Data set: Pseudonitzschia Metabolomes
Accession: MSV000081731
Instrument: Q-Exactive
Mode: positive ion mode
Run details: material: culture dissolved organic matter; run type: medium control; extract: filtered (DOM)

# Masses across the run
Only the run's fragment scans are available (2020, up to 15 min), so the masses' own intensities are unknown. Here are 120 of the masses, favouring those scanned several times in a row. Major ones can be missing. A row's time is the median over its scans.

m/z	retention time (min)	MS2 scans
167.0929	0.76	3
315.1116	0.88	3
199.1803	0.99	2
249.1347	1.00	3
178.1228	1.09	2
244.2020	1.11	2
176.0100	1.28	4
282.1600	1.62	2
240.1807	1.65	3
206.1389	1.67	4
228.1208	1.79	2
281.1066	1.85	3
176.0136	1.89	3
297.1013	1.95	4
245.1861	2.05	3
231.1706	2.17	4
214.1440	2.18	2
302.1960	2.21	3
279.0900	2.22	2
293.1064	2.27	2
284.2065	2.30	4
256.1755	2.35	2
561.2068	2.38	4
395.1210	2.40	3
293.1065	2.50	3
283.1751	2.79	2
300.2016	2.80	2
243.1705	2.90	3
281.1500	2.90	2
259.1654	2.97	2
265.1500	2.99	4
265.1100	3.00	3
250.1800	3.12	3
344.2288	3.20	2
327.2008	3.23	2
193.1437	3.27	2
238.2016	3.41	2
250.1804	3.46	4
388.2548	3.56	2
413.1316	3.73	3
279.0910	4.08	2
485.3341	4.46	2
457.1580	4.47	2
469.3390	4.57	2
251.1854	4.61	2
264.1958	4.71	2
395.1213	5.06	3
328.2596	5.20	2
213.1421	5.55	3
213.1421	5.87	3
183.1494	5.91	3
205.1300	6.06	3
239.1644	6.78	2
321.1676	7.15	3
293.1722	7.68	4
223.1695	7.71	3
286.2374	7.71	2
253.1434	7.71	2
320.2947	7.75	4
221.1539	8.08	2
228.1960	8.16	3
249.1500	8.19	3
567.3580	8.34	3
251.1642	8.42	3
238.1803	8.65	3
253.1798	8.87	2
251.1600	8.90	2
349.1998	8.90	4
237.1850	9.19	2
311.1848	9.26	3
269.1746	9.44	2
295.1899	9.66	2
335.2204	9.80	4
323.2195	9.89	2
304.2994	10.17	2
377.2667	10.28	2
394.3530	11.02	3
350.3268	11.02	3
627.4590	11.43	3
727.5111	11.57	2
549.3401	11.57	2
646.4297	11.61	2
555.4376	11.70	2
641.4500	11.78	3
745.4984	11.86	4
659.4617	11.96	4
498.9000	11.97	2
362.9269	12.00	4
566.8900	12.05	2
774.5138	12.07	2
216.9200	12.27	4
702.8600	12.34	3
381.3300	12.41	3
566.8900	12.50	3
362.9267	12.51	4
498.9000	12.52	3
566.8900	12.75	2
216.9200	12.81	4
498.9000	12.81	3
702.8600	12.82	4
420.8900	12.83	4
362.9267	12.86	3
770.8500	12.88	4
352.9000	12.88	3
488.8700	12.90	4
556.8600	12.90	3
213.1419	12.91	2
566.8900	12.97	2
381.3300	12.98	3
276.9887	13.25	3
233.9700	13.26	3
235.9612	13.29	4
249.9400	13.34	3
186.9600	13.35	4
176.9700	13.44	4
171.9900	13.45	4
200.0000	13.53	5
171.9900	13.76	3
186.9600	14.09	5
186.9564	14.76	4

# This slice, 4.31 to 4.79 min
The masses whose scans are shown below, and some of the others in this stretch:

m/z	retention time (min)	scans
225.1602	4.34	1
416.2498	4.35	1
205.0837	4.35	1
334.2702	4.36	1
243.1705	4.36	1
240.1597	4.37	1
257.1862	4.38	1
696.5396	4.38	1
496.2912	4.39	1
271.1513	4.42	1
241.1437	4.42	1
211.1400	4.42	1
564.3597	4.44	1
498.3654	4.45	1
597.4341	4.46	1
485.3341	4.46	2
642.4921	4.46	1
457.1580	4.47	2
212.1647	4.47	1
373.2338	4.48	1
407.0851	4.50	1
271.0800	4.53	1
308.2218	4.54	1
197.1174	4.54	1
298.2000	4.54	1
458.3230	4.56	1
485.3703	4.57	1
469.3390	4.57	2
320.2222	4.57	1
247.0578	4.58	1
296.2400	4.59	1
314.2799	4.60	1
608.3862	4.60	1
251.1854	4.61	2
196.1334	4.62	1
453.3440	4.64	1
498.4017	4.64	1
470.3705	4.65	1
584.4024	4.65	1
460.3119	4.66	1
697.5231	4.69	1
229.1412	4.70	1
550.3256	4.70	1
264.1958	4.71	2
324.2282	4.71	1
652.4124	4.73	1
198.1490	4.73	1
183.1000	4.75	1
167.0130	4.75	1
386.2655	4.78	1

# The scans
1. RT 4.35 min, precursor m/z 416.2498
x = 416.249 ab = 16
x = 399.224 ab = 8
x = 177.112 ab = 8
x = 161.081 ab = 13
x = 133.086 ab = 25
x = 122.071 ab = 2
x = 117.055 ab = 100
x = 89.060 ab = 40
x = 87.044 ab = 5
Tentatively COC(=O)COCCOCCOCCOCCOCCOCCOCCO or a related isomer (C17H34O10, [M+NH4]+). Class: Carboxylic acids and derivatives.
Fragment ions:
- 416.249 precursor
- 399.224 C17H35O10+
- 177.112 C8H17O4+
- 161.081 C7H13O4+
- 133.086 C6H13O3+
- 117.055 C5H9O3+
- 89.060 C4H9O2+
- 87.044 C4H7O2+
Ranked candidates for C17H34O10 [M+NH4]+:
- COC(=O)COCCOCCOCCOCCOCCOCCOCCO: 38%
- something else: 62%

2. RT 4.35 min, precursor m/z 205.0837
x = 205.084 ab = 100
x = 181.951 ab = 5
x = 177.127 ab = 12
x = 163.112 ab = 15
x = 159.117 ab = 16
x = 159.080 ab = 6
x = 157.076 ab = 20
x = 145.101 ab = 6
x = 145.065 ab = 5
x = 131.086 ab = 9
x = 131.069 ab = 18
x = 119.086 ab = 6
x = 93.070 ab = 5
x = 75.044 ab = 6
Ion formula probably C10H14NaO3+. Another ion of the same compound would help confirm this.

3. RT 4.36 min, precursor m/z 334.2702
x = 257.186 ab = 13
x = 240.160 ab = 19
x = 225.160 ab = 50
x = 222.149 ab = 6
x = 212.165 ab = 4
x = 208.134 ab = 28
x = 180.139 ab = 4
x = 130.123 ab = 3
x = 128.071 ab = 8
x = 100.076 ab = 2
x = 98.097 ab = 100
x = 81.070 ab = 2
Low-mass fragments fit 128.071 C6H10NO2+, 98.097 C6H12N+. Candidate ion formulas, none certain: C16H36N3O4+, score 0.09.

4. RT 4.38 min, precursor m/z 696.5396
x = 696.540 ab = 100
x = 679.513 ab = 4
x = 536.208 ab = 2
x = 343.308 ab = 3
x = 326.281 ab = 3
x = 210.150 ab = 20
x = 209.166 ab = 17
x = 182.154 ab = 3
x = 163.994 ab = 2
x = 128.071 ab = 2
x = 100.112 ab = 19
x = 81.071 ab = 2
Ion formula probably C36H70N7O6+.
Fragment ions:
- 696.540 precursor
- 679.513 C36H67N6O6+
- 343.308 C18H39N4O2+
- 326.281 C18H36N3O2+
- 210.150 C12H20NO2+
- 209.166 C12H21N2O+
- 182.154 C11H20NO+
- 128.071 C6H10NO2+
- 100.112 C6H14N+

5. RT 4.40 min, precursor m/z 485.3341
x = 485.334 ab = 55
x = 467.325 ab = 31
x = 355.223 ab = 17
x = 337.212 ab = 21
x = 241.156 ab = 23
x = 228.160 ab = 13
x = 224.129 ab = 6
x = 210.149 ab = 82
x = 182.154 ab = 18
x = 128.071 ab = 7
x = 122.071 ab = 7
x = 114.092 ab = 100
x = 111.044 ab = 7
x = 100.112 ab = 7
Likely formula C24H44N4O6 ([M+H]+, ion C24H45N4O6+).
Fragment ions:
- 485.334 precursor
- 467.325 C24H43N4O5+
- 355.223 C18H31N2O5+
- 337.212 C18H29N2O4+
- 241.156 C12H21N2O3+
- 228.160 C12H22NO3+
- 224.129 C12H18NO3+
- 210.149 C12H20NO2+
- 182.154 C11H20NO+
- 128.071 C6H10NO2+
- 122.071 C6H8N3+
- 114.092 C6H12NO+
- 111.044 C6H7O2+
- 100.112 C6H14N+

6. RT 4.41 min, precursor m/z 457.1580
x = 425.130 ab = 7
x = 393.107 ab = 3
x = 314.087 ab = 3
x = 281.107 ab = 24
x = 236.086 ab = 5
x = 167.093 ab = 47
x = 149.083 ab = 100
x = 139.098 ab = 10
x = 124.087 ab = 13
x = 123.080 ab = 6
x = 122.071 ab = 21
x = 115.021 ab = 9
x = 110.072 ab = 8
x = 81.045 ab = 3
Low-mass fragments fit 167.093 C7H11N4O+, 149.083 C7H9N4+, 139.098 C6H11N4+, 124.087 C6H10N3+, 123.080 C8H11O+, 122.071 C6H8N3+, 110.072 C5H8N3+. Candidate ion formulas, none certain: C19H29N4O5S2+, score 0.35.

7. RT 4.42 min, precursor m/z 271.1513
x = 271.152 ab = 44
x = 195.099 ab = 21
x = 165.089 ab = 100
Ion formula probably C12H24NaO5+. Another ion of the same compound would help confirm this.
Fragment ions:
- 271.152 precursor
- 195.099 C9H16NaO3+
- 165.089 C8H14NaO2+

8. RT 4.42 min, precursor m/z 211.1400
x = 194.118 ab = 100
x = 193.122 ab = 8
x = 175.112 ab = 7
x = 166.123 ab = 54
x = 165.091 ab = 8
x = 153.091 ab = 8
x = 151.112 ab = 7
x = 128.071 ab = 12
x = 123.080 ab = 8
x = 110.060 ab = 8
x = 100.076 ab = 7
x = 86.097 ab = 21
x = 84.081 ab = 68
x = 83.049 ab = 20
Low-mass fragments fit 100.076 C5H10NO+, 86.097 C5H12N+, 84.081 C5H10N+. Often a marker: 86.097 (leucine or isoleucine immonium), 84.081 (lysine or pipecolate immonium); isomers are possible.

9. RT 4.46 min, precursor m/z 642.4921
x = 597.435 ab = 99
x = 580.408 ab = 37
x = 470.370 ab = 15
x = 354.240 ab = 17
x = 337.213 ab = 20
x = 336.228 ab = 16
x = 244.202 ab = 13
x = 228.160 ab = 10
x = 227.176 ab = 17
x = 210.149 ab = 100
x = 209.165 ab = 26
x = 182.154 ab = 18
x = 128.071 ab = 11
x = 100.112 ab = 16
Mass differences fit C2H7N to 597.435. Low-mass fragments fit 128.071 C6H10NO2+, 100.112 C6H14N+.

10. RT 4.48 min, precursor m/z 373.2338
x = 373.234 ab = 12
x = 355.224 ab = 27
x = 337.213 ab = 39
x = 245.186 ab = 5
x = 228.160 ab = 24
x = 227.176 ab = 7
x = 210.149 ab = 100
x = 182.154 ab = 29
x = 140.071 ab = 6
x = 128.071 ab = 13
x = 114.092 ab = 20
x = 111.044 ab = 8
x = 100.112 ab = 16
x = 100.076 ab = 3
Tentatively O=C(O)CCCCC(=O)NCCCCCCNC(=O)CCCCC(=O)O or a related isomer (C18H32N2O6, [M+H]+). Class: Carboxylic acids and derivatives.
Fragment ions:
- 373.234 precursor
- 355.224 C18H31N2O5+
- 337.213 C18H29N2O4+
- 245.186 C12H25N2O3+
- 228.160 C12H22NO3+
- 227.176 C12H23N2O2+
- 210.149 C12H20NO2+
- 182.154 C11H20NO+
- 140.071 C7H10NO2+
- 128.071 C6H10NO2+
- 114.092 C6H12NO+
- 111.044 C6H7O2+
- 100.112 C6H14N+
Ranked candidates for C18H32N2O6 [M+H]+:
- O=C(O)CCCCC(=O)NCCCCCCNC(=O)CCCCC(=O)O: 25%
- something else: 75%

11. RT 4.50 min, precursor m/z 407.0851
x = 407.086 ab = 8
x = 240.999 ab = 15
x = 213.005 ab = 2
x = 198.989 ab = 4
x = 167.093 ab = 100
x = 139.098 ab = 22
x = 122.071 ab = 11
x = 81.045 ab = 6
Low-mass fragments fit 167.093 C7H11N4O+, 139.098 C6H11N4+, 122.071 C6H8N3+, 81.045 C4H5N2+. Candidate ion formulas, none certain: C17H19N4O4S2+, score 0.26.

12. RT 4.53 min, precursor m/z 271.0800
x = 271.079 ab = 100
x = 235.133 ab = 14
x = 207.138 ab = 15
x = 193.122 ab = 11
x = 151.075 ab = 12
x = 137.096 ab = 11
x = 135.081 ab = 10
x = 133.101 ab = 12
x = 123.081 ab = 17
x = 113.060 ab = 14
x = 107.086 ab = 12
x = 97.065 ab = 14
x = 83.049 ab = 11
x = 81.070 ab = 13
Low-mass fragments fit 137.096 C9H13O+, 135.081 C9H11O+, 133.101 C10H13+, 123.081 C8H11O+, 113.060 C6H9O2+, 107.086 C8H11+, 97.065 C6H9O+, 83.049 C5H7O+, 81.070 C6H9+.

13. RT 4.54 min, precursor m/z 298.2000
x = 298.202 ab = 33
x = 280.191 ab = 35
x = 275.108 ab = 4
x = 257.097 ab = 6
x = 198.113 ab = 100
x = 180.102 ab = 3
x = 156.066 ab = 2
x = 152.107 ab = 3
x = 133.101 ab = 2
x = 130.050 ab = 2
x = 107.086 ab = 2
Likely formula C16H27NO4 ([M+H]+, ion C16H28NO4+).
Fragment ions:
- 298.202 precursor
- 280.191 C16H26NO3+
- 198.113 C10H16NO3+

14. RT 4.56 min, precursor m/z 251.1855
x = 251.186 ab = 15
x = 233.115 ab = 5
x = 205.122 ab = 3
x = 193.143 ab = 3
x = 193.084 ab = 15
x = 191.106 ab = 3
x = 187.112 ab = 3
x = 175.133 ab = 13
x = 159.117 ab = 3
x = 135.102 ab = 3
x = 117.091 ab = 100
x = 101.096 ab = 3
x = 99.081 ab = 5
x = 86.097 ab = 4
Likely formula C12H26O5 ([M+H]+, ion C12H27O5+). Class: Organooxygen compounds.
Fragment ions:
- 251.186 precursor
- 175.133 C9H19O3+
- 117.091 C6H13O2+
- 99.081 C6H11O+
Ranked candidates for C12H26O5 [M+H]+:
- Tetrapropylene glycol, CC(O)COC(C)COC(C)COC(C)CO: 16%
- 3-[3-[3-(3-hydroxypropoxy)propoxy]propoxy]propan-1-ol, OCCCOCCCOCCCOCCCO: 7%
- CC(O)COC(C)COCC(C)OCC(C)O: 6%
- CC(O)COCC(C)OC(C)COCC(C)O: 4%
- something else: 67%

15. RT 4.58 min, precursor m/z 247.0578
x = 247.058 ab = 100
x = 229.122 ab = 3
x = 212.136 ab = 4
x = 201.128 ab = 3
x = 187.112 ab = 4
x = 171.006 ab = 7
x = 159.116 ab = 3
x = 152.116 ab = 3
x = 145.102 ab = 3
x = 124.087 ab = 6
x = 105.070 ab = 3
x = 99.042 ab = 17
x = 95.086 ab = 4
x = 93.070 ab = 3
Likely formula C11H12O5 ([M+Na]+, ion C11H12NaO5+). Class: Benzene and substituted derivatives.
Fragment ions:
- 247.058 precursor
- 105.070 C8H9+
- 99.042 C3H8NaO2+
- 95.086 C7H11+
- 93.070 C7H9+

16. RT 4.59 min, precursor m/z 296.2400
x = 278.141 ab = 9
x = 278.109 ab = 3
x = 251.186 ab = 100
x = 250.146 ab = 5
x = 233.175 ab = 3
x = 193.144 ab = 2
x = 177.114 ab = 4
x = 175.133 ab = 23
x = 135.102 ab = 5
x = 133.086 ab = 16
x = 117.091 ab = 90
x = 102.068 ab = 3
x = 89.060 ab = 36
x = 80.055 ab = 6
Low-mass fragments fit 89.060 C4H9O2+. Often a marker: 89.060 (polyethylene glycol unit); isomers are possible.

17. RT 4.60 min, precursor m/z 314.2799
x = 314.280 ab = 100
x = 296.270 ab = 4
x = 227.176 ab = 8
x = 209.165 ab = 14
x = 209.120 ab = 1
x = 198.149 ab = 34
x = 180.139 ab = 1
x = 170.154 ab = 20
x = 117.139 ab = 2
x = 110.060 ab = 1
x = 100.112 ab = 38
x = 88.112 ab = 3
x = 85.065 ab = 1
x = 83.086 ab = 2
Likely formula C17H35N3O2 ([M+H]+, ion C17H36N3O2+).
Fragment ions:
- 314.280 precursor
- 296.270 C17H34N3O+
- 227.176 C12H23N2O2+
- 198.149 C11H20NO2+
- 170.154 C10H20NO+
- 117.139 C6H17N2+
- 100.112 C6H14N+
- 88.112 C5H14N+
- 83.086 C6H11+
Ranked candidates for C17H35N3O2 [M+H]+:
- CCCCCNC(=O)CCCCC(=O)NCCCCCCN (in silico): 20%
- something else: 80%

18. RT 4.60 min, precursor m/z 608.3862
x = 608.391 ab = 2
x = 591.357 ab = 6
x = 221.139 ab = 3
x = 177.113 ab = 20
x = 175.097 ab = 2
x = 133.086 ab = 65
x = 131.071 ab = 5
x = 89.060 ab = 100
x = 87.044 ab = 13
C26H54O14, [M+NH4]+: HO-PEG13-OH or an isomer (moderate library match). OCCOCCOCCOCCOCCOCCOCCOCCOCCOCCOCCOCCOCCO.
Fragment ions:
- 608.391 precursor
- 221.139 C10H21O5+
- 177.113 C8H17O4+
- 133.086 C6H13O3+
- 89.060 C4H9O2+
- 87.044 C4H7O2+

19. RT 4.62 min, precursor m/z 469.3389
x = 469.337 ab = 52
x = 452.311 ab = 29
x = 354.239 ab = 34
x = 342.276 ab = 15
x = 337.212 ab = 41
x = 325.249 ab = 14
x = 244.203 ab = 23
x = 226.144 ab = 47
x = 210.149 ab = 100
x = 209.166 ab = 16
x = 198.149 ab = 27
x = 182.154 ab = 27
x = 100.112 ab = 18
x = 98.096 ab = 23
Likely formula C24H44N4O5 ([M+H]+, ion C24H45N4O5+). Class: Fatty Acyls.
Fragment ions:
- 469.337 precursor
- 452.311 C24H42N3O5+
- 354.239 C18H32N3O4+
- 342.276 C18H36N3O3+
- 337.212 C18H29N2O4+
- 325.249 C18H33N2O3+
- 244.203 C12H26N3O2+
- 226.144 C12H20NO3+
- 210.149 C12H20NO2+
- 209.166 C12H21N2O+
- 198.149 C11H20NO2+
- 182.154 C11H20NO+
- 100.112 C6H14N+
- 98.096 C6H12N+

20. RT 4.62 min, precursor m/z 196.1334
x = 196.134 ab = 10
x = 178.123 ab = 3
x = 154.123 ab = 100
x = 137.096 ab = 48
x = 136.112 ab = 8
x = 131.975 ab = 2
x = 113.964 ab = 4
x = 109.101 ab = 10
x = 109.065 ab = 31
The ion is C11H18NO2+.
Fragment ions:
- 196.134 precursor
- 154.123 C9H16NO+
- 137.096 C9H13O+
- 136.112 C9H14N+
- 109.101 C8H13+
- 109.065 C7H9O+

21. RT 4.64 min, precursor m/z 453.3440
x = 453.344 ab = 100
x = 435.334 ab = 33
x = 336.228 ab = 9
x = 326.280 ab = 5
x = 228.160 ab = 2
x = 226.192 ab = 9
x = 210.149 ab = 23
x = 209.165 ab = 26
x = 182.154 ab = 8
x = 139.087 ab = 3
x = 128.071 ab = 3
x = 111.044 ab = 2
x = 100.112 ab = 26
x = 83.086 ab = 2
The ion is C24H45N4O4+. Class: Lactams.
Fragment ions:
- 453.344 precursor
- 435.334 C24H43N4O3+
- 336.228 C18H30N3O3+
- 326.280 C18H36N3O2+
- 228.160 C12H22NO3+
- 226.192 C12H24N3O+
- 210.149 C12H20NO2+
- 209.165 C12H21N2O+
- 182.154 C11H20NO+
- 139.087 C7H11N2O+
- 128.071 C6H10NO2+
- 111.044 C6H7O2+
- 100.112 C6H14N+
- 83.086 C6H11+

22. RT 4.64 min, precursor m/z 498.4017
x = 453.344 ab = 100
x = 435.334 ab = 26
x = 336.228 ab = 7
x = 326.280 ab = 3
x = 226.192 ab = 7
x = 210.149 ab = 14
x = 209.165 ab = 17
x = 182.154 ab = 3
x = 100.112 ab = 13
Mass differences fit C2H7N to 453.344. Low-mass fragments fit 100.112 C6H14N+.

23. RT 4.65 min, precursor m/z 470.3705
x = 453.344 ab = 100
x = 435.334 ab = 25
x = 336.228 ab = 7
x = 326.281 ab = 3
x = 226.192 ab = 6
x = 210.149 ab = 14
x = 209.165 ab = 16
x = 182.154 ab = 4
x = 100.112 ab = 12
[M+NH4]+ of C24H44N4O4; best candidate, uncertain: O=C1CCCCC(=O)NCCCCCCNC(=O)CCCCC(=O)NCCCCCCN1. Class: Lactams.
Fragment ions:
- 453.344 C24H45N4O4+
- 435.334 C24H43N4O3+
- 226.192 C12H24N3O+
- 210.149 C12H20NO2+
- 209.165 C12H21N2O+
- 100.112 C6H14N+
Ranked candidates for C24H44N4O4 [M+NH4]+:
- O=C1CCCCC(=O)NCCCCCCNC(=O)CCCCC(=O)NCCCCCCN1: 68%
- something else: 32%

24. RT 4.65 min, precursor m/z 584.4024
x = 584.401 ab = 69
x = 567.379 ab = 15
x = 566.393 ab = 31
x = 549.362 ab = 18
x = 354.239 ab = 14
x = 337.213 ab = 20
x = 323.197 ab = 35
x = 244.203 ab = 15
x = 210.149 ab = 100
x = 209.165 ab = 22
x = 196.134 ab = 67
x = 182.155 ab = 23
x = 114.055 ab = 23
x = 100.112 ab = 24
Likely formula C29H53N5O7 ([M+H]+, ion C29H54N5O7+).
Fragment ions:
- 584.401 precursor
- 566.393 C29H52N5O6+
- 354.239 C18H32N3O4+
- 337.213 C18H29N2O4+
- 323.197 C17H27N2O4+
- 244.203 C12H26N3O2+
- 210.149 C12H20NO2+
- 209.165 C12H21N2O+
- 196.134 C11H18NO2+
- 182.155 C11H20NO+
- 114.055 C5H8NO2+
- 100.112 C6H14N+

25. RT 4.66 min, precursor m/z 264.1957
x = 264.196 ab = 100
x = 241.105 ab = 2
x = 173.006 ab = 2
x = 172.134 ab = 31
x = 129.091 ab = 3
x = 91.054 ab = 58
Likely formula C16H26NO2 ([M]+, ion C16H26NO2+).
Fragment ions:
- 264.196 precursor
- 172.134 C9H18NO2+
- 129.091 C7H13O2+
- 91.054 C7H7+
Ranked candidates:
- COC(=O)CCCCC[N+](C)(C)Cc1ccccc1 as [M]+ (in silico): 21%
- methyl 6-[benzyl(ethyl)amino]hexanoate, CCN(CCCCCC(=O)OC)Cc1ccccc1 as [M+H]+: 9%
- something else: 70%

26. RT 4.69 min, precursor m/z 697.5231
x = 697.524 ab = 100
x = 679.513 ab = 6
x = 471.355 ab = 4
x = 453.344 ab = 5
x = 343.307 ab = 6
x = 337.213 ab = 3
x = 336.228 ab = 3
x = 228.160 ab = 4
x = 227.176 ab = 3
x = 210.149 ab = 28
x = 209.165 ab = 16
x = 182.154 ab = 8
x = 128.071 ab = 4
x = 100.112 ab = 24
[M+H]+ of C36H68N6O7; best candidate, uncertain: NCCCCCCNC(=O)CCCCC(=O)NCCCCCCNC(=O)CCCCC(=O)NCCCCCCNC(=O)CCCCC(=O)O.
Fragment ions:
- 697.524 precursor
- 679.513 C36H67N6O6+
- 471.355 C24H47N4O5+
- 453.344 C24H45N4O4+
- 343.307 C18H39N4O2+
- 337.213 C18H29N2O4+
- 336.228 C18H30N3O3+
- 228.160 C12H22NO3+
- 227.176 C12H23N2O2+
- 210.149 C12H20NO2+
- 209.165 C12H21N2O+
- 182.154 C11H20NO+
- 128.071 C6H10NO2+
- 100.112 C6H14N+
Ranked candidates for C36H68N6O7 [M+H]+:
- NCCCCCCNC(=O)CCCCC(=O)NCCCCCCNC(=O)CCCCC(=O)NCCCCCCNC(=O)CCCCC(=O)O: 69%
- something else: 31%

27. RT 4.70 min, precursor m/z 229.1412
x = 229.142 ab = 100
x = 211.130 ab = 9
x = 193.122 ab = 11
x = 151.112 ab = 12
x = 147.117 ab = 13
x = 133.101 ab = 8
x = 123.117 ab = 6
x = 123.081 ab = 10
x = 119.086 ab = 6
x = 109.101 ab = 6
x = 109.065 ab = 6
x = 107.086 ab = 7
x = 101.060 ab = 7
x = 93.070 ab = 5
Likely formula C10H22O4 ([M+Na]+, ion C10H22NaO4+). Class: Organooxygen compounds. Another ion of the same compound would help confirm this.
Fragment ions:
- 229.142 precursor
- 211.130 C10H20NaO3+
- 151.112 C10H15O+
- 133.101 C10H13+
- 123.117 C9H15+
- 123.081 C8H11O+
- 119.086 C9H11+
- 109.101 C8H13+
- 109.065 C7H9O+
- 107.086 C8H11+
- 101.060 C5H9O2+
- 93.070 C7H9+

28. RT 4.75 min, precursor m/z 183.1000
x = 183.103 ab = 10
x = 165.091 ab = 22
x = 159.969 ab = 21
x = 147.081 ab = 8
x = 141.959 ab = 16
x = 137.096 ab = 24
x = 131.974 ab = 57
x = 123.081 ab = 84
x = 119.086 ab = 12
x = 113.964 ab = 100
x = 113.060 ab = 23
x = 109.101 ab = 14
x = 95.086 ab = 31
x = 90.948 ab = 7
Low-mass fragments fit 165.091 C10H13O2+, 137.096 C9H13O+, 123.081 C8H11O+, 119.086 C9H11+, 113.060 C6H9O2+, 109.101 C8H13+, 95.086 C7H11+.

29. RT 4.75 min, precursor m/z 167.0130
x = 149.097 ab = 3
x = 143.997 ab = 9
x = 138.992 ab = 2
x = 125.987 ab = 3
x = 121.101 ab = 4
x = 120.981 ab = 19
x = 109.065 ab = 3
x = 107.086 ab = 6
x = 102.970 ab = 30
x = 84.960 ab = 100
Likely inorganic or metal-containing ion.

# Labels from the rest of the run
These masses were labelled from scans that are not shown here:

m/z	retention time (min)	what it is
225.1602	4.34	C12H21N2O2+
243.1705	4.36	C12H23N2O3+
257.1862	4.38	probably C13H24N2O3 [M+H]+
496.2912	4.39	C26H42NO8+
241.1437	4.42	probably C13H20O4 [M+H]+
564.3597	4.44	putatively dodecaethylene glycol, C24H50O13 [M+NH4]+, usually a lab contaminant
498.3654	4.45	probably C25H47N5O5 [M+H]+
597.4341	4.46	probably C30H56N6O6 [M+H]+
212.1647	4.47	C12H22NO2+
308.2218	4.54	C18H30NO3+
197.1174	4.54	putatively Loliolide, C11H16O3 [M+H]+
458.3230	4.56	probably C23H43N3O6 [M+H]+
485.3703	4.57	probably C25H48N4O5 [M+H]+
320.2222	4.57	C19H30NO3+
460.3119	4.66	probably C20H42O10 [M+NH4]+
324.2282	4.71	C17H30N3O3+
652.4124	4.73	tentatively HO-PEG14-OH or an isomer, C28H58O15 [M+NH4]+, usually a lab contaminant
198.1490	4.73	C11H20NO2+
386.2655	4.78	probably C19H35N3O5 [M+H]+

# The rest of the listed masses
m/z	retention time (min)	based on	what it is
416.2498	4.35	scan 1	tentatively COC(=O)COCCOCCOCCOCCOCCOCCOCCO or an isomer, C17H34O10 [M+NH4]+, usually a lab contaminant
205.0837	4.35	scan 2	tentatively C10H14NaO3+
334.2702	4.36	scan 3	not assigned
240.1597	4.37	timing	probably [M+H-NH3]+ of the molecule that gives 257.1862 (C13H24N2O3)
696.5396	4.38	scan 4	tentatively C36H70N7O6+
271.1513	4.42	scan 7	tentatively C12H24NaO5+
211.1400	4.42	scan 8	not assigned
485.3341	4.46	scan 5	probably C24H44N4O6 [M+H]+
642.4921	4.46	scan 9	not assigned
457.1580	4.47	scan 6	not assigned
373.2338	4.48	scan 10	tentatively O=C(O)CCCCC(=O)NCCCCCCNC(=O)CCCCC(=O)O or an isomer, C18H32N2O6 [M+H]+, usually a lab contaminant
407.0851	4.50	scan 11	not assigned
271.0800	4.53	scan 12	not assigned
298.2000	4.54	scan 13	probably C16H27NO4 [M+H]+
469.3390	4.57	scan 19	probably C24H44N4O5 [M+H]+
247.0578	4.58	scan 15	probably C11H12O5 [M+Na]+
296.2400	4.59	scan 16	not assigned
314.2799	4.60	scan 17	probably C17H35N3O2 [M+H]+
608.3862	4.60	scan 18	tentatively HO-PEG13-OH or an isomer, C26H54O14 [M+NH4]+, usually a lab contaminant
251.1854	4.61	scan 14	probably C12H26O5 [M+H]+
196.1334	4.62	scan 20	C11H18NO2+
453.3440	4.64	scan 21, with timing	probably [M+H]+ of the molecule that gives 470.3705 (tentatively O=C1CCCCC(=O)NCCCCCCNC(=O)CCCCC(=O)NCCCCCCN1), usually a lab contaminant
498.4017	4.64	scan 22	not assigned
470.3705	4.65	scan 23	tentatively O=C1CCCCC(=O)NCCCCCCNC(=O)CCCCC(=O)NCCCCCCN1, C24H44N4O4 [M+NH4]+, usually a lab contaminant
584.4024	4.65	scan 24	probably C29H53N5O7 [M+H]+
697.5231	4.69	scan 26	tentatively NCCCCCCNC(=O)CCCCC(=O)NCCCCCCNC(=O)CCCCC(=O)NCCCCCCNC(=O)CCCCC(=O)O, C36H68N6O7 [M+H]+, usually a lab contaminant
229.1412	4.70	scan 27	probably C10H22O4 [M+Na]+
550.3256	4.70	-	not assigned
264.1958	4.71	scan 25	probably C16H26NO2 [M]+
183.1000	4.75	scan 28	not assigned
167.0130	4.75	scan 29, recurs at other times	probably an inorganic or metal-containing ion (perhaps background, or a peak's tail)

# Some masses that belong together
- At 4.38 min, 2 masses probably come from one molecule, C13H24N2O3: 257.1862 [M+H]+ and 240.1597 [M+H-NH3]+.
- At 4.65 min, 2 masses probably come from one molecule, tentatively O=C1CCCCC(=O)NCCCCCCNC(=O)CCCCC(=O)NCCCCCCN1 (C24H44N4O4), usually a lab contaminant: 470.3705 [M+NH4]+ and 453.3440 [M+H]+.